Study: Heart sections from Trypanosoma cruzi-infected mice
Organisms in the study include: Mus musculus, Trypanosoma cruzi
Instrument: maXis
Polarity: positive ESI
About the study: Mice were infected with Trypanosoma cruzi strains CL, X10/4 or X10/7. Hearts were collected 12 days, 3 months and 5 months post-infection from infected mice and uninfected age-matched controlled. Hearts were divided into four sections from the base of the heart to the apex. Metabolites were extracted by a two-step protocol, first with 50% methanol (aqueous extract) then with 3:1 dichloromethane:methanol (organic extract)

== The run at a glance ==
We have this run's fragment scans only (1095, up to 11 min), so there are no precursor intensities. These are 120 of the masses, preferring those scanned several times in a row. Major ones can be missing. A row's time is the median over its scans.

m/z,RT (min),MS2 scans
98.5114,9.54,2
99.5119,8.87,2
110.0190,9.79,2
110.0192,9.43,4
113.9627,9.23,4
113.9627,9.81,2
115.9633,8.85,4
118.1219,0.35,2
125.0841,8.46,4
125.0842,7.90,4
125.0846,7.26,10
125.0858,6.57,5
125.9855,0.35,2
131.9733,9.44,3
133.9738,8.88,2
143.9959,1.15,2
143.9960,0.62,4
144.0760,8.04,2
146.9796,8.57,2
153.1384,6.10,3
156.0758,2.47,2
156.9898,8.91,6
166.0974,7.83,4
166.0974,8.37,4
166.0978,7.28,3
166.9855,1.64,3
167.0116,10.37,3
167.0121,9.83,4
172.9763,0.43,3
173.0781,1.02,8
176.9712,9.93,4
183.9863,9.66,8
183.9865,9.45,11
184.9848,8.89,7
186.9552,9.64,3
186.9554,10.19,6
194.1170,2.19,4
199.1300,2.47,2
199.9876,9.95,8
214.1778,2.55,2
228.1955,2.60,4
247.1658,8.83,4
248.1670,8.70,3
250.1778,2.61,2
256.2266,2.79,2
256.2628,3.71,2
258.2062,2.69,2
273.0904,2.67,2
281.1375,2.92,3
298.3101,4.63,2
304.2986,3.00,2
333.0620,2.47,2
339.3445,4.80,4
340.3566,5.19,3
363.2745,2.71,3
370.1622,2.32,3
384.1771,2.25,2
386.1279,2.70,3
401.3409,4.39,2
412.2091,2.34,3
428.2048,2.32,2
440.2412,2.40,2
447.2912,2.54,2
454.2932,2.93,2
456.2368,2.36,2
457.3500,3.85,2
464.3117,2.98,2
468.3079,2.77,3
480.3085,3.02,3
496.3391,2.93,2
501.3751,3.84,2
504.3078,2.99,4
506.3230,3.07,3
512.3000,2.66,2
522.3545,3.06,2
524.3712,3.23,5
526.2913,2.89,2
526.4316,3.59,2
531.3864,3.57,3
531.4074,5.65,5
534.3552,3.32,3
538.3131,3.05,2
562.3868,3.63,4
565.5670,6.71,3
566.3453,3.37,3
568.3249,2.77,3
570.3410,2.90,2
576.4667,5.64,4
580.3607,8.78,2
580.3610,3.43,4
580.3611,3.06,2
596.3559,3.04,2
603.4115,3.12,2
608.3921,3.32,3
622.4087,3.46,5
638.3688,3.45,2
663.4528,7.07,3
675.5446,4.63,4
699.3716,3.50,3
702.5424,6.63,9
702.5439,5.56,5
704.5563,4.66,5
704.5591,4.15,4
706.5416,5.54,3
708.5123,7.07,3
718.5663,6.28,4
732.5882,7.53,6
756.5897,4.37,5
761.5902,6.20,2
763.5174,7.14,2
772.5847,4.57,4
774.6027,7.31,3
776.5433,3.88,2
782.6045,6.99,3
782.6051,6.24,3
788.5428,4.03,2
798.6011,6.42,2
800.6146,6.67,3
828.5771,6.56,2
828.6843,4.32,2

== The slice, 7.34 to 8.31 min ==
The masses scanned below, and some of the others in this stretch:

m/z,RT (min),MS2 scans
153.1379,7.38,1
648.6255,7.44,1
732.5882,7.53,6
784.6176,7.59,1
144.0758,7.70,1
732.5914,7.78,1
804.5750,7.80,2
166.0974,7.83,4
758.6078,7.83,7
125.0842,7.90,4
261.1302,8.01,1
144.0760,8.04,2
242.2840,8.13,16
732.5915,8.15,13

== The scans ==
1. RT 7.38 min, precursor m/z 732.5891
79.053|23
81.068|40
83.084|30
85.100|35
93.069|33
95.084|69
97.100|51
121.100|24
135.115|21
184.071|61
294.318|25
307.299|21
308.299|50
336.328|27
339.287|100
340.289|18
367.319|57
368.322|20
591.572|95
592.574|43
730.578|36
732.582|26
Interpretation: Composition C41H83NO7P+; not identified further. (p = 0.96). Class: Glycerophospholipids.
Peaks: 79.053: C6H7+; 81.068: C6H9+; 83.084: C6H11+; 85.100: C6H13+; 93.069: C7H9+; 95.084: C7H11+; 97.100: C7H13+; 121.100: C9H13+; 135.115: C10H15+; 307.299: C21H39O+; 339.287: C21H39O3+; 367.319: C23H43O3+; 591.572: C39H75O3+

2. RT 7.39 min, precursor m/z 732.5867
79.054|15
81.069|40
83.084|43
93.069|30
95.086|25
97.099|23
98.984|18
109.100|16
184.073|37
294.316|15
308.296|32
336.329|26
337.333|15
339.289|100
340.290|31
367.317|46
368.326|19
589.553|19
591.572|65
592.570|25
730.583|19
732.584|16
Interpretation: Composition C41H83NO7P+; not identified further. (p = 0.96). Class: Glycerophospholipids.
Peaks: 79.054: C6H7+; 81.069: C6H9+; 83.084: C6H11+; 93.069: C7H9+; 95.086: C7H11+; 97.099: C7H13+; 98.984: H4O4P+; 109.100: C8H13+; 294.316: C20H40N+; 308.296: C20H38NO+; 339.289: C21H39O3+; 367.317: C23H43O3+; 589.553: C39H73O3+; 591.572: C39H75O3+; 732.584: C41H83NO7P+ precursor

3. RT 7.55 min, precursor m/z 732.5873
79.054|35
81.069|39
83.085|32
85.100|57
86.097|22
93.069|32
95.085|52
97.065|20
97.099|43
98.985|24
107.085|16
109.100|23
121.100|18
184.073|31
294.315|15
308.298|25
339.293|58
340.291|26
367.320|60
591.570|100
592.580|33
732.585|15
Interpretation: Composition C41H83NO7P+; not identified further. (p = 0.96). Class: Glycerophospholipids.
Peaks: 79.054: C6H7+; 81.069: C6H9+; 83.085: C6H11+; 85.100: C6H13+; 86.097: C5H12N+; 93.069: C7H9+; 95.085: C7H11+; 97.065: C6H9O+; 97.099: C7H13+; 98.985: H4O4P+; 107.085: C8H11+; 109.100: C8H13+; 121.100: C9H13+; 294.315: C20H40N+; 367.320: C23H43O3+; 591.570: C39H75O3+; 732.585: C41H83NO7P+ precursor

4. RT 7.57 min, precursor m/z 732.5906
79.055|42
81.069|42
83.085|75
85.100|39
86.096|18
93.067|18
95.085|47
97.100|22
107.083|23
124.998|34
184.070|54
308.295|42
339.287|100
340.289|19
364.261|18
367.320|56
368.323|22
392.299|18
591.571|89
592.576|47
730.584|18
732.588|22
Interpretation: Composition C41H83NO7P+; not identified further. (p = 0.99). Class: Glycerophospholipids.
Peaks: 79.055: C6H7+; 81.069: C6H9+; 83.085: C6H11+; 85.100: C6H13+; 86.096: C5H12N+; 95.085: C7H11+; 97.100: C7H13+; 107.083: C8H11+; 308.295: C20H38NO+; 339.287: C21H39O3+; 367.320: C23H43O3+; 591.571: C39H75O3+

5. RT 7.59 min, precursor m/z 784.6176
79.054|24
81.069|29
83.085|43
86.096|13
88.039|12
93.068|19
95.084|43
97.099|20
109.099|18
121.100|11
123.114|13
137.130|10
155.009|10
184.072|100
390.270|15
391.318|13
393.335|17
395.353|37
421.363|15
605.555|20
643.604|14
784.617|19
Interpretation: Ion formula probably C45H87NO7P+. (p = 0.75).
Peaks: 79.054: C6H7+; 81.069: C6H9+; 83.085: C6H11+; 86.096: C5H12N+; 88.039: C3H6NO2+; 93.068: C7H9+; 95.084: C7H11+; 97.099: C7H13+; 109.099: C8H13+; 121.100: C9H13+; 137.130: C10H17+; 155.009: C3H8O5P+; 391.318: C25H43O3+; 393.335: C25H45O3+; 421.363: C27H49O3+; 605.555: C36H78O4P+; 643.604: C43H79O3+; 784.617: C45H87NO7P+ precursor

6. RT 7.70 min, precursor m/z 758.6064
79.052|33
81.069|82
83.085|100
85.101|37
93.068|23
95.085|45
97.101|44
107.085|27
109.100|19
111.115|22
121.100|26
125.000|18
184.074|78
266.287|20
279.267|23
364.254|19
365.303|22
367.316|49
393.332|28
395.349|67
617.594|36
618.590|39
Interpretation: Composition C43H85NO7P+; not identified further. (p = 0.95). Class: Glycerophospholipids.
Peaks: 79.052: C6H7+; 81.069: C6H9+; 83.085: C6H11+; 85.101: C6H13+; 93.068: C7H9+; 95.085: C7H11+; 97.101: C7H13+; 107.085: C8H11+; 109.100: C8H13+; 111.115: C8H15+; 121.100: C9H13+; 279.267: C19H35O+; 365.303: C23H41O3+; 367.316: C23H43O3+; 393.332: C25H45O3+; 395.349: C25H47O3+; 617.594: C38H82O3P+; 618.590: C37H81NO3P+

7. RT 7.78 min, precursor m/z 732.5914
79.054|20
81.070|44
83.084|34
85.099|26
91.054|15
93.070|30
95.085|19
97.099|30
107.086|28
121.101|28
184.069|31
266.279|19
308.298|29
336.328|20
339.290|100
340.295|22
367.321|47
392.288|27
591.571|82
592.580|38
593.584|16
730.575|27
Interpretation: Composition C41H83NO7P+; not identified further. (p = 0.96). Class: Glycerophospholipids.
Peaks: 79.054: C6H7+; 81.070: C6H9+; 83.084: C6H11+; 85.099: C6H13+; 91.054: C7H7+; 93.070: C7H9+; 95.085: C7H11+; 97.099: C7H13+; 107.086: C8H11+; 121.101: C9H13+; 336.328: C22H42NO+; 392.288: C20H43NO4P+; 591.571: C39H75O3+

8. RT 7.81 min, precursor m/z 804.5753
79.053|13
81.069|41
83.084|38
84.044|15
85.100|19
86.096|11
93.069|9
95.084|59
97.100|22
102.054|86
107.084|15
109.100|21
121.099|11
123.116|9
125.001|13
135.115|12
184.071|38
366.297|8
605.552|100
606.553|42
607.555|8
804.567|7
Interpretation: Ion C43H83NO10P+, likely [M+H]+ of C43H82NO10P; structure open. (p = 0.93). Class: Glycerophospholipids.
Peaks: 79.053: C6H7+; 81.069: C6H9+; 83.084: C6H11+; 84.044: C4H6NO+; 85.100: C6H13+; 86.096: C5H12N+; 93.069: C7H9+; 95.084: C7H11+; 97.100: C7H13+; 102.054: C4H8NO2+; 107.084: C8H11+; 109.100: C8H13+; 121.099: C9H13+; 123.116: C9H15+; 135.115: C10H15+; 366.297: C22H40NO3+; 605.552: C39H73O4+; 804.567: C43H83NO10P+ precursor

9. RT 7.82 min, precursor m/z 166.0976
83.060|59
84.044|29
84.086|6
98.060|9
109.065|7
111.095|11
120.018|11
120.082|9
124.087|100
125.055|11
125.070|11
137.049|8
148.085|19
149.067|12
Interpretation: Ion C8H12N3O+, likely [M+H]+ of C8H11N3O; structure open. (p = 0.94).
Structure candidates for C8H11N3O [M+H]+, most likely first: CC(=O)Nc1cnc(C)nc1C (in silico) 0.07; N-(2,5-dimethylpyrimidin-4-yl)acetamide, CC(=O)Nc1nc(C)ncc1C (in silico) 0.07; N-(4,6-dimethylpyrimidin-2-yl)acetamide, CC(=O)Nc1nc(C)cc(C)n1 0.06; 1-(4,6-dimethyl-1,3,5-triazin-2-yl)propan-2-one, CC(=O)Cc1nc(C)nc(C)n1 0.06; N-(2,6-dimethylpyrimidin-4-yl)acetamide, CC(=O)Nc1cc(C)nc(C)n1 (in silico) 0.03; not listed 0.71
Peaks: 83.060: C4H7N2+ (C4H5NO lost); 84.044: C4H6NO+ (C4H6N2 lost); 98.060: C5H8NO+ (C3H4N2 lost); 109.065: C7H9O+ (CH3N3 lost); 124.087: C6H10N3+ (C2H2O lost); 125.070: C6H9N2O+ (C2H3N lost); 148.085: C8H10N3+ (H2O lost)

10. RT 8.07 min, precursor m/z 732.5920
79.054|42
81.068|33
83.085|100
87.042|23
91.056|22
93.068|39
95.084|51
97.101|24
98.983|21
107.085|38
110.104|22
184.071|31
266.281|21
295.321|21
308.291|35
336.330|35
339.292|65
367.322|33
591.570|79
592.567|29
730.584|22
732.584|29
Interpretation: Composition C41H83NO7P+; not identified further. (p = 0.99). Class: Glycerophospholipids.
Peaks: 79.054: C6H7+; 81.068: C6H9+; 83.085: C6H11+; 87.042: C4H7O2+; 93.068: C7H9+; 95.084: C7H11+; 97.101: C7H13+; 98.983: H4O4P+; 107.085: C8H11+; 266.281: C18H36N+; 308.291: C20H38NO+; 591.570: C39H75O3+; 732.584: C41H83NO7P+ precursor

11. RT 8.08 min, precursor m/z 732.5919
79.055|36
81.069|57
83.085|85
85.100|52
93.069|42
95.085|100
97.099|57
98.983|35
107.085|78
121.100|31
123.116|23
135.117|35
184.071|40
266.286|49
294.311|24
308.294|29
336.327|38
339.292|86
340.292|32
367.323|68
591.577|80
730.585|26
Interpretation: Composition C41H83NO7P+; not identified further. (p = 0.96). Class: Glycerophospholipids.
Peaks: 79.055: C6H7+; 81.069: C6H9+; 83.085: C6H11+; 85.100: C6H13+; 93.069: C7H9+; 95.085: C7H11+; 97.099: C7H13+; 98.983: H4O4P+; 107.085: C8H11+; 121.100: C9H13+; 123.116: C9H15+; 135.117: C10H15+; 308.294: C20H38NO+; 336.327: C22H42NO+

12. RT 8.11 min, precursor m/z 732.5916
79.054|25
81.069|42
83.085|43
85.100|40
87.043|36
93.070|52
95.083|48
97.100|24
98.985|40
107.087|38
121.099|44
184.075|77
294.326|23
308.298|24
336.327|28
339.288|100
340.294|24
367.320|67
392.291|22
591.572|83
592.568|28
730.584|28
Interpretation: Composition C41H83NO7P+; not identified further. (p = 0.96). Class: Glycerophospholipids.
Peaks: 79.054: C6H7+; 81.069: C6H9+; 83.085: C6H11+; 85.100: C6H13+; 87.043: C4H7O2+; 93.070: C7H9+; 97.100: C7H13+; 121.099: C9H13+; 336.327: C22H42NO+; 339.288: C21H39O3+; 367.320: C23H43O3+; 591.572: C39H75O3+

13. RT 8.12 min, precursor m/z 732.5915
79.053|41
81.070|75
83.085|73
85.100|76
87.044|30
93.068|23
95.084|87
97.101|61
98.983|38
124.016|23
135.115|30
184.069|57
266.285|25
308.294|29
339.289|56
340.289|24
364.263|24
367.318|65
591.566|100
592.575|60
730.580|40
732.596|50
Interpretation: Ion formula probably C41H83NO7P+. (p = 0.75).
Peaks: 79.053: C6H7+; 81.070: C6H9+; 83.085: C6H11+; 85.100: C6H13+; 87.044: C4H7O2+; 93.068: C7H9+; 95.084: C7H11+; 97.101: C7H13+; 98.983: H4O4P+; 135.115: C10H15+; 266.285: C18H36N+; 308.294: C20H38NO+; 339.289: C21H39O3+; 364.263: C25H34NO+; 367.318: C23H43O3+; 591.566: C39H75O3+

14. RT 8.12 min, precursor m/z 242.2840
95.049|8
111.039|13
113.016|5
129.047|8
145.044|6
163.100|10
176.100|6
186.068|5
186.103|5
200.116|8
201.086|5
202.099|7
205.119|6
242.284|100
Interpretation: Ion formula probably C16H36N+.

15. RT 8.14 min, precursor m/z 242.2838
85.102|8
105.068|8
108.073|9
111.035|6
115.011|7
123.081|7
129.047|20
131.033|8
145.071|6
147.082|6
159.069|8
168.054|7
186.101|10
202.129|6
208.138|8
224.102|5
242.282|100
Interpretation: Ion formula probably C16H36N+.

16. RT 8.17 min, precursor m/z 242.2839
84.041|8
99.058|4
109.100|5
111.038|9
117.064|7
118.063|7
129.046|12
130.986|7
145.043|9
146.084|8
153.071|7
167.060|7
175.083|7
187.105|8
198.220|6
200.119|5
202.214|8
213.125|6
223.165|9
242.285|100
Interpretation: Composition C16H36N+; not identified further. A better scan would help confirm this.

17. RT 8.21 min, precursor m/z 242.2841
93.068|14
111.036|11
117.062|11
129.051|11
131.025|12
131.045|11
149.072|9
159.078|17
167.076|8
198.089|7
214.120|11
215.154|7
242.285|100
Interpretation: Ion formula probably C16H36N+. A better scan would help confirm this.

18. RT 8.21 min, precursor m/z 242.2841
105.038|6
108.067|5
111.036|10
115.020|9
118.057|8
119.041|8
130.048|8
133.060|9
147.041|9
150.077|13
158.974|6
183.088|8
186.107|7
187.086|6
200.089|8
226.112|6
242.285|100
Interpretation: Ion formula probably C16H36N+. A better scan would help confirm this.

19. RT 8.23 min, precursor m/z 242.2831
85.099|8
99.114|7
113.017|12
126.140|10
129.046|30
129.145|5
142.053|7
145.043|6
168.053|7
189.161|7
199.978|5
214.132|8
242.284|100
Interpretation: Ion formula probably C16H36N+. A better scan would help confirm this.

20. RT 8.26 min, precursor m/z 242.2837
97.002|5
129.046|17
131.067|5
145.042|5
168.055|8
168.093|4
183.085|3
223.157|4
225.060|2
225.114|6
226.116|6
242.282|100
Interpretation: Ion formula probably C16H36N+.

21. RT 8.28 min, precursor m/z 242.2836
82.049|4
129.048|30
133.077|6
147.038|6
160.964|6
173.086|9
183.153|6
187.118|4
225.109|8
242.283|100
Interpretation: Ion formula probably C16H36N+.

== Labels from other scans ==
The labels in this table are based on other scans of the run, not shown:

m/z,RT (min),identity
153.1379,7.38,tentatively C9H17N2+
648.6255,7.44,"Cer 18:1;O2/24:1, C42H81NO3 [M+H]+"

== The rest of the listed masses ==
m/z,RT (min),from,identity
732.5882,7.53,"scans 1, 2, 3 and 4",C41H83NO7P+
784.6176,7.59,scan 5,tentatively C45H87NO7P+
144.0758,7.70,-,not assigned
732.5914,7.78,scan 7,C41H83NO7P+
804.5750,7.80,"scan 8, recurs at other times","probably C43H82NO10P [M+H]+ (perhaps background, or a peak's tail)"
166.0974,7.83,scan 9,probably C8H11N3O [M+H]+
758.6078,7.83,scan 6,C43H85NO7P+
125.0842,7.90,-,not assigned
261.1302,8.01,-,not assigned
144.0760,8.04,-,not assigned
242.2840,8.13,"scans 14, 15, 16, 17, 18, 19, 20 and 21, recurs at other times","tentatively C16H36N+ (perhaps background, or a peak's tail)"
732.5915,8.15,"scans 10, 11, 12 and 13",C41H83NO7P+